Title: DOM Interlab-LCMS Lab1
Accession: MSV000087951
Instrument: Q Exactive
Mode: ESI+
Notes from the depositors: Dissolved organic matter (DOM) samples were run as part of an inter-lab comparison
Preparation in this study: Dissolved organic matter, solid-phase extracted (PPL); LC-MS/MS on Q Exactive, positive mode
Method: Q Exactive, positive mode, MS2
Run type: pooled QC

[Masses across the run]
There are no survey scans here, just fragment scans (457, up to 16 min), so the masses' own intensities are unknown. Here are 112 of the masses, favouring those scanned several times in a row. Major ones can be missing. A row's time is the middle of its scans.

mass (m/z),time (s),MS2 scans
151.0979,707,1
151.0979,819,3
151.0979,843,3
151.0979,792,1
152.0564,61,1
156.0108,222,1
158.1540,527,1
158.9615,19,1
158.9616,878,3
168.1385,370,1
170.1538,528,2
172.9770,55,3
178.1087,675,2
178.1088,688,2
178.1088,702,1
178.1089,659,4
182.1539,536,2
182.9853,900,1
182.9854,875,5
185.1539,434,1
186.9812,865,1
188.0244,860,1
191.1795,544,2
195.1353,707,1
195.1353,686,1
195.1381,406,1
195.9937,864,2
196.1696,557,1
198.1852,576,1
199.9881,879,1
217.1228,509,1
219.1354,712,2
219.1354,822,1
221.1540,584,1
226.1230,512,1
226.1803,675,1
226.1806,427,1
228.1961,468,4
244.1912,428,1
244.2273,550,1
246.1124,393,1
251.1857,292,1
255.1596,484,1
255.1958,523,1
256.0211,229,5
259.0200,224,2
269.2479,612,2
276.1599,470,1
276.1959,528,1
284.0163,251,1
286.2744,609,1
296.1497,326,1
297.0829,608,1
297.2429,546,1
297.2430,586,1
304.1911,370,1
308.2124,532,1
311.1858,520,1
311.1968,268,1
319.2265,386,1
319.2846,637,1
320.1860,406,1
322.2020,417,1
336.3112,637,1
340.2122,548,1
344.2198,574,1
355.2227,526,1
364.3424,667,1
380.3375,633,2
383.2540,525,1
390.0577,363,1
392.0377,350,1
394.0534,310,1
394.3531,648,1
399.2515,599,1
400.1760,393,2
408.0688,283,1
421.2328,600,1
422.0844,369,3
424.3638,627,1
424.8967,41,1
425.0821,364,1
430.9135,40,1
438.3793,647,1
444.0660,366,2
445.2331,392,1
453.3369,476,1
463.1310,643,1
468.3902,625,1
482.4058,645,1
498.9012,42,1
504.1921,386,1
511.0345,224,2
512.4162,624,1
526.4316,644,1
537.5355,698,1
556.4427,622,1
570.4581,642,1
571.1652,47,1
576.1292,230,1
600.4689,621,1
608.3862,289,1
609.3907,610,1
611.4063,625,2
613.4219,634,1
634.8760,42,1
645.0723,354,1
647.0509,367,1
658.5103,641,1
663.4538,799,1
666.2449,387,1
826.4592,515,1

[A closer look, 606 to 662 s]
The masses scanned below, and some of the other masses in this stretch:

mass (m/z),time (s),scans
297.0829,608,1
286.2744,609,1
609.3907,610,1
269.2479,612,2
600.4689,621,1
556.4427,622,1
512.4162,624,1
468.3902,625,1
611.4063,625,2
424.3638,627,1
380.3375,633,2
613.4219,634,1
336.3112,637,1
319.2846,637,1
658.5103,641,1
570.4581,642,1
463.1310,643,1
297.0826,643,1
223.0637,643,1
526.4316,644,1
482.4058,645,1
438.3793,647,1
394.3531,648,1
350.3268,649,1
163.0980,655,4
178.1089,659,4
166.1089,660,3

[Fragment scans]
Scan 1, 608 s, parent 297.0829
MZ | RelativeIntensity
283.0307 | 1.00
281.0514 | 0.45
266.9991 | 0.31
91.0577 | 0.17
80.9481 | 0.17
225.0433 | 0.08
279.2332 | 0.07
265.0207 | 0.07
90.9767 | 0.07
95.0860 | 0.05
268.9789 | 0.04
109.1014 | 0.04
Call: Reads as iron adduct ion (FeC10H25O4S+). (p = 0.68)

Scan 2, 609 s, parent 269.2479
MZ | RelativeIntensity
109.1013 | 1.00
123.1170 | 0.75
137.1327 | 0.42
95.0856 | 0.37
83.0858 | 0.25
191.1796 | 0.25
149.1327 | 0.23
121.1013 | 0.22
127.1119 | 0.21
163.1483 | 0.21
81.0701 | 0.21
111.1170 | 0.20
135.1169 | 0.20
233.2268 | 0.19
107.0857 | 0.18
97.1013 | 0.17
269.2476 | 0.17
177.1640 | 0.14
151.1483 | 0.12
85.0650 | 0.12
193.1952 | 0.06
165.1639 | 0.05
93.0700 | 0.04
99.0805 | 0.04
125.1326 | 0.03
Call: Composition C17H33O2+; not identified further. (p = 1.00).
Assigned peaks:
269.2476 = C17H33O2+ (precursor)
233.2268 = C17H29+ (loss of 2 H2O)
193.1952 = C14H25+ (loss of C3H8O2)
191.1796 = C14H23+
165.1639 = C12H21+
151.1483 = C11H19+
137.1327 = C10H17+
135.1169 = C10H15+
127.1119 = C8H15O+
123.1170 = C9H15+
121.1013 = C9H13+
111.1170 = C8H15+
109.1013 = C8H13+
107.0857 = C8H11+
97.1013 = C7H13+
95.0856 = C7H11+
93.0700 = C7H9+
85.0650 = C5H9O+
83.0858 = C6H11+
81.0701 = C6H9+

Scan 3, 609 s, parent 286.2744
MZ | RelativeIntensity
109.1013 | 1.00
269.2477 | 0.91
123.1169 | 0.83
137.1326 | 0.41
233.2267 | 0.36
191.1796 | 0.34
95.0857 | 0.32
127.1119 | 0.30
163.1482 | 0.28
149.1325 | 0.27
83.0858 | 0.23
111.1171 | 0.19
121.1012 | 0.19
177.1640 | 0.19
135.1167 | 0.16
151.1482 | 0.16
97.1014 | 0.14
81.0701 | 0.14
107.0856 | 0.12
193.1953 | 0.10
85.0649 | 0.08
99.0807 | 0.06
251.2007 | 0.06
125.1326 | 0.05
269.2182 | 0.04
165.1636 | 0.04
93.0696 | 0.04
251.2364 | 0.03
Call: Likely formula C17H32O2 ([M+NH4]+, ion C17H36NO2+). (p = 0.95).
Assigned peaks:
269.2477 = C17H33O2+ (loss of NH3)
233.2267 = C17H29+ (loss of 2 H2O + NH3)
193.1953 = C14H25+
191.1796 = C14H23+
151.1482 = C11H19+
149.1325 = C11H17+
137.1326 = C10H17+
135.1167 = C10H15+
127.1119 = C8H15O+
125.1326 = C9H17+
123.1169 = C9H15+
121.1012 = C9H13+
111.1171 = C8H15+
109.1013 = C8H13+
107.0856 = C8H11+
99.0807 = C6H11O+
97.1014 = C7H13+
95.0857 = C7H11+
85.0649 = C5H9O+
83.0858 = C6H11+
81.0701 = C6H9+

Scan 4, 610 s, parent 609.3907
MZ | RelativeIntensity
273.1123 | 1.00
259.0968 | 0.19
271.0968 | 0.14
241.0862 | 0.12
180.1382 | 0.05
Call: Tentatively COc1cc(CNC(=O)CCCCC=CC(C)C)cc(-c2cc(CNC(=O)CCCCC=CC(C)C)cc(OC)c2O)c1O (C36H52N2O6, [M+H]+). (p = 0.54).
Assigned peaks:
273.1123 = C16H17O4+
271.0968 = C16H15O4+
259.0968 = C15H15O4+
241.0862 = C15H13O3+
180.1382 = C11H18NO+
Possible structures for C36H52N2O6 [M+H]+ (probability):
COc1cc(CNC(=O)CCCCC=CC(C)C)cc(-c2cc(CNC(=O)CCCCC=CC(C)C)cc(OC)c2O)c1O (0.54)
COc1c(O)ccc(CNC(=O)CCCCC=CC(C)C)c1-c1c(CNC(=O)CCCCC=CC(C)C)ccc(O)c1OC (0.06)
COc1cc(CNC(=O)CCCCC=CC(C)C)cc(-c2c(CNC(=O)CCCCC=CC(C)C)ccc(O)c2OC)c1O (0.06)
COc1cc(CNC(=O)CCCCC=CC(C)C)ccc1Oc1cc(CNC(=O)CCCCC=CC(C)C)cc(OC)c1O (0.05)
something else (0.29)

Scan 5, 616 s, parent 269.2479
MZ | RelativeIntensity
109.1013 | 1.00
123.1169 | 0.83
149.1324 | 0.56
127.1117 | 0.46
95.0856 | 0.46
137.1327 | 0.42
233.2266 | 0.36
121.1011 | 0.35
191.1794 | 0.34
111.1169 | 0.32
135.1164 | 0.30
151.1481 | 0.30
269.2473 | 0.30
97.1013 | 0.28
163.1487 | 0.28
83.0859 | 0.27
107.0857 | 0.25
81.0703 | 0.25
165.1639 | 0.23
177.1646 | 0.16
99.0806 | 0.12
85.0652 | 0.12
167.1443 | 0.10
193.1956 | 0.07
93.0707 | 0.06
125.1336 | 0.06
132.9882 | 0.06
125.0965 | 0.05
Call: Elutes with scan 3, and together they fit one molecule, C17H32O2, as [M+NH4]+ there and [M+H]+ here. The ion is then C17H33O2+.
Assigned peaks:
269.2473 = C17H33O2+ (precursor)
233.2266 = C17H29+ (loss of 2 H2O)
193.1956 = C14H25+ (loss of C3H8O2)
191.1794 = C14H23+
165.1639 = C12H21+
151.1481 = C11H19+
137.1327 = C10H17+
135.1164 = C10H15+
127.1117 = C8H15O+
125.1336 = C9H17+
125.0965 = C8H13O+
123.1169 = C9H15+
121.1011 = C9H13+
111.1169 = C8H15+
109.1013 = C8H13+
107.0857 = C8H11+
99.0806 = C6H11O+
97.1013 = C7H13+
95.0856 = C7H11+
93.0707 = C7H9+
85.0652 = C5H9O+
83.0859 = C6H11+
81.0703 = C6H9+

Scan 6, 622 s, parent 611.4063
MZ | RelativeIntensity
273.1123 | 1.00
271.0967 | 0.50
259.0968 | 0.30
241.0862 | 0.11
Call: [M+H]+ of C36H54N2O6, probably 6'',7''-dihydro-5',5'''-dicapsaicin, COc1cc(CNC(=O)CCCCC=CC(C)C)cc(-c2cc(CNC(=O)CCCCCCC(C)C)cc(OC)c2O)c1O. (p = 0.71). Likely class: Benzene and substituted derivatives.
Assigned peaks:
273.1123 = C16H17O4+
271.0967 = C16H15O4+
259.0968 = C15H15O4+
241.0862 = C15H13O3+
Possible structures for C36H54N2O6 [M+H]+ (probability):
6'',7''-dihydro-5',5'''-dicapsaicin, COc1cc(CNC(=O)CCCCC=CC(C)C)cc(-c2cc(CNC(=O)CCCCCCC(C)C)cc(OC)c2O)c1O (0.71)
something else (0.29)

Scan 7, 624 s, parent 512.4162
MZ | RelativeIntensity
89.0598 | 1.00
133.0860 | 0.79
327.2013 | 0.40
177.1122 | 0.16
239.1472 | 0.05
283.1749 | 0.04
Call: Likely formula C26H54O8 ([M+NH4]+, ion C26H58NO8+). (p = 0.96). Likely class: Organooxygen compounds.
Assigned peaks:
327.2013 = C14H31O8+
177.1122 = C8H17O4+
133.0860 = C6H13O3+
89.0598 = C4H9O2+

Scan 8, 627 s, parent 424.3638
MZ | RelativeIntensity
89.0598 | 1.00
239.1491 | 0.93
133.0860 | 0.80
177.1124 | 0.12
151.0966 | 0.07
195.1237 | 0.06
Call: Likely Laureth-5, CCCCCCCCCCCCOCCOCCOCCOCCOCCO or a close isomer (C22H46O6, [M+NH4]+). (p = 0.78). Likely class: Organooxygen compounds.
Assigned peaks:
239.1491 = C10H23O6+
195.1237 = C8H19O5+
151.0966 = C6H15O4+
Possible structures for C22H46O6 [M+NH4]+ (probability):
Laureth-5, CCCCCCCCCCCCOCCOCCOCCOCCOCCO (0.49)
CCCCCCCCCCC(C)OCCOCCOCCOCCOCCO (0.17)
CCCCCCCCCC(CC)OCCOCCOCCOCCOCCO (0.09)
CCCCCCCC(CCCC)OCCOCCOCCOCCOCCO (0.04)
something else (0.21)

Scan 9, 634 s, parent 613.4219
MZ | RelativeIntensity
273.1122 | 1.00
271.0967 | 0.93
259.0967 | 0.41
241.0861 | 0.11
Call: Composition C36H57N2O6+; not identified further. (p = 0.97). Likely class: Benzene and substituted derivatives.
Assigned peaks:
273.1122 = C16H17O4+
271.0967 = C16H15O4+
259.0967 = C15H15O4+
241.0861 = C15H13O3+

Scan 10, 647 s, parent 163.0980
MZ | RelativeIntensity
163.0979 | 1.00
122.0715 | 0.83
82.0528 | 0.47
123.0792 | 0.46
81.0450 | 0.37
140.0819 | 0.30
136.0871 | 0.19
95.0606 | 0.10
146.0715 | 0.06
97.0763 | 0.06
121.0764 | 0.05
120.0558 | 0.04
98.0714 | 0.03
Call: Composition C8H11N4+; not identified further. (p = 1.00).
Assigned peaks:
163.0979 = C8H11N4+ (precursor)
146.0715 = C8H8N3+ (loss of NH3)
136.0871 = C7H10N3+ (loss of HCN)
123.0792 = C6H9N3+•
122.0715 = C6H8N3+ (loss of C2H3N)
121.0764 = C7H9N2+ (loss of CH2N2)
120.0558 = C6H6N3+ (loss of C2H5N)
97.0763 = C5H9N2+ (loss of C3H2N2)
95.0606 = C5H7N2+ (loss of C3H4N2)
81.0450 = C4H5N2+ (loss of C4H6N2)

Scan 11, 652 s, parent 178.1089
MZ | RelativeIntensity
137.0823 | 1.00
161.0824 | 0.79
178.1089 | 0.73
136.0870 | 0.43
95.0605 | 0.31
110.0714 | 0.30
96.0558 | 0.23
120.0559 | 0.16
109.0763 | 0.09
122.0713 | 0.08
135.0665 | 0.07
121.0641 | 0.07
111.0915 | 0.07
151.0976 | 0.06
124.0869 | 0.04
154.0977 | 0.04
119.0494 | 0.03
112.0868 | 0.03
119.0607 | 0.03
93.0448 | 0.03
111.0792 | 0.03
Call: Composition C8H12N5+; not identified further. (p = 1.00).
Assigned peaks:
178.1089 = C8H12N5+ (precursor)
161.0824 = C8H9N4+ (loss of NH3)
151.0976 = C7H11N4+ (loss of HCN)
137.0823 = C6H9N4+ (loss of C2H3N)
136.0870 = C7H10N3+ (loss of CH2N2)
135.0665 = C6H7N4+ (loss of C2H5N)
124.0869 = C6H10N3+ (loss of C2H2N2)
122.0713 = C6H8N3+ (loss of C2H4N2)
120.0559 = C6H6N3+ (loss of C2H6N2)
111.0915 = C6H11N2+ (loss of C2HN3)
110.0714 = C5H8N3+ (loss of C3H4N2)
109.0763 = C6H9N2+ (loss of C2H3N3)
96.0558 = C4H6N3+ (loss of C4H6N2)
95.0605 = C5H7N2+ (loss of C3H5N3)

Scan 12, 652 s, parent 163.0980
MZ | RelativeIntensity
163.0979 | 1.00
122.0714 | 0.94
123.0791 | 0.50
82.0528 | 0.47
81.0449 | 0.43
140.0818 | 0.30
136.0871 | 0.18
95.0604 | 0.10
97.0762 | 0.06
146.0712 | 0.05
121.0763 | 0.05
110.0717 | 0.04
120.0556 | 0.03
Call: Composition C8H11N4+; not identified further. (p = 1.00).
Assigned peaks:
163.0979 = C8H11N4+ (precursor)
146.0712 = C8H8N3+ (loss of NH3)
136.0871 = C7H10N3+ (loss of HCN)
123.0791 = C6H9N3+•
122.0714 = C6H8N3+ (loss of C2H3N)
121.0763 = C7H9N2+ (loss of CH2N2)
97.0762 = C5H9N2+ (loss of C3H2N2)
95.0604 = C5H7N2+ (loss of C3H4N2)
81.0449 = C4H5N2+ (loss of C4H6N2)

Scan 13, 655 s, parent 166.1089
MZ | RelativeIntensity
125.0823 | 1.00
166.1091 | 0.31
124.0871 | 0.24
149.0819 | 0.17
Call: Composition C7H12N5+; not identified further. (p = 1.00).
Assigned peaks:
166.1091 = C7H12N5+ (precursor)
149.0819 = C7H9N4+ (loss of NH3)
125.0823 = C5H9N4+ (loss of C2H3N)
124.0871 = C6H10N3+ (loss of CH2N2)

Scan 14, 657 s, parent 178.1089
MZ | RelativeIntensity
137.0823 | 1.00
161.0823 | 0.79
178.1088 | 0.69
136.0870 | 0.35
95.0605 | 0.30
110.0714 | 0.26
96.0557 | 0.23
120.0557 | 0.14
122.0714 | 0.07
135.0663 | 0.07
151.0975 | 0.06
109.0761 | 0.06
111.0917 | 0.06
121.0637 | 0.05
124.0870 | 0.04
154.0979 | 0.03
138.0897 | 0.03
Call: Composition C8H12N5+; not identified further. (p = 1.00).
Assigned peaks:
178.1088 = C8H12N5+ (precursor)
161.0823 = C8H9N4+ (loss of NH3)
151.0975 = C7H11N4+ (loss of HCN)
137.0823 = C6H9N4+ (loss of C2H3N)
136.0870 = C7H10N3+ (loss of CH2N2)
135.0663 = C6H7N4+ (loss of C2H5N)
122.0714 = C6H8N3+ (loss of C2H4N2)
120.0557 = C6H6N3+ (loss of C2H6N2)
111.0917 = C6H11N2+ (loss of C2HN3)
110.0714 = C5H8N3+ (loss of C3H4N2)
109.0761 = C6H9N2+ (loss of C2H3N3)
96.0557 = C4H6N3+ (loss of C4H6N2)
95.0605 = C5H7N2+ (loss of C3H5N3)

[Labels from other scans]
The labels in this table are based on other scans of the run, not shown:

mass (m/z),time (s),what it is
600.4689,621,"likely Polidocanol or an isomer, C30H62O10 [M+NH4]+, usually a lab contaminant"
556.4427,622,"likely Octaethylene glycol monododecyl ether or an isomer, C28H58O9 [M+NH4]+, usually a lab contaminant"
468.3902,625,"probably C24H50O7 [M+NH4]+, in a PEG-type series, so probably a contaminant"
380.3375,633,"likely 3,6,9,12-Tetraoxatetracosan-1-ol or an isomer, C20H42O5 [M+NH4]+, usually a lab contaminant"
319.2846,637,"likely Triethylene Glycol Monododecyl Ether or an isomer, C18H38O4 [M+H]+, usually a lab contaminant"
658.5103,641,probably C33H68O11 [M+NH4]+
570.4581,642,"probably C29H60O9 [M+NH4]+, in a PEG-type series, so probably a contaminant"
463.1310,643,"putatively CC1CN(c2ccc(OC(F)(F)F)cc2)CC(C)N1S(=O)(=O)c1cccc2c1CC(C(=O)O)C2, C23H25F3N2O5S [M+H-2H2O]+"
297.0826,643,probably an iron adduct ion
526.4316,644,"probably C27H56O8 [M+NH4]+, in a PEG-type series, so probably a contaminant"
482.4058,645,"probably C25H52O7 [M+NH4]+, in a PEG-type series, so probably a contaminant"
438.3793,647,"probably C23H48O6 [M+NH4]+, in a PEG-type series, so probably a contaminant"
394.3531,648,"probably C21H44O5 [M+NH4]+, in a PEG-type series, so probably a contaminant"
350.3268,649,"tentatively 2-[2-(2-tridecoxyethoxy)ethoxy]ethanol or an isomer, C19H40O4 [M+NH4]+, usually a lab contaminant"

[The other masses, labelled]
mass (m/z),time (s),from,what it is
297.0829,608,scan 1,probably an iron adduct ion
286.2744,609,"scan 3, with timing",probably [M+NH4]+ of the molecule that gives 269.2479 (C17H32O2)
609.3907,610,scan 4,"tentatively COc1cc(CNC(=O)CCCCC=CC(C)C)cc(-c2cc(CNC(=O)CCCCC=CC(C)C)cc(OC)c2O)c1O, C36H52N2O6 [M+H]+"
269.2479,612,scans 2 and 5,probably C17H32O2 [M+H]+
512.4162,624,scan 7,"probably C26H54O8 [M+NH4]+, in a PEG-type series, so probably a contaminant"
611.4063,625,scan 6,"likely 6'',7''-dihydro-5',5'''-dicapsaicin, C36H54N2O6 [M+H]+"
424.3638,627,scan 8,"likely Laureth-5 or an isomer, C22H46O6 [M+NH4]+, usually a lab contaminant"
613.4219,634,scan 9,C36H57N2O6+
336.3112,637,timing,"probably [M+NH4]+ of the molecule that gives 319.2846 (likely Triethylene Glycol Monododecyl Ether or an isomer), usually a lab contaminant"
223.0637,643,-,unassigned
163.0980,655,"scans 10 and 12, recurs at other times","C8H11N4+ (perhaps background, or a peak's tail)"
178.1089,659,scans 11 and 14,C8H12N5+
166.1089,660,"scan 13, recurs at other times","C7H12N5+ (perhaps background, or a peak's tail)"

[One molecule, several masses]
- At 612 s, 2 masses probably come from one molecule, C17H32O2: 269.2479 [M+H]+ and 286.2744 [M+NH4]+.
- At 637 s, 2 masses probably come from one molecule, likely Triethylene Glycol Monododecyl Ether or an isomer (C18H38O4), usually a lab contaminant: 319.2846 [M+H]+ and 336.3112 [M+NH4]+.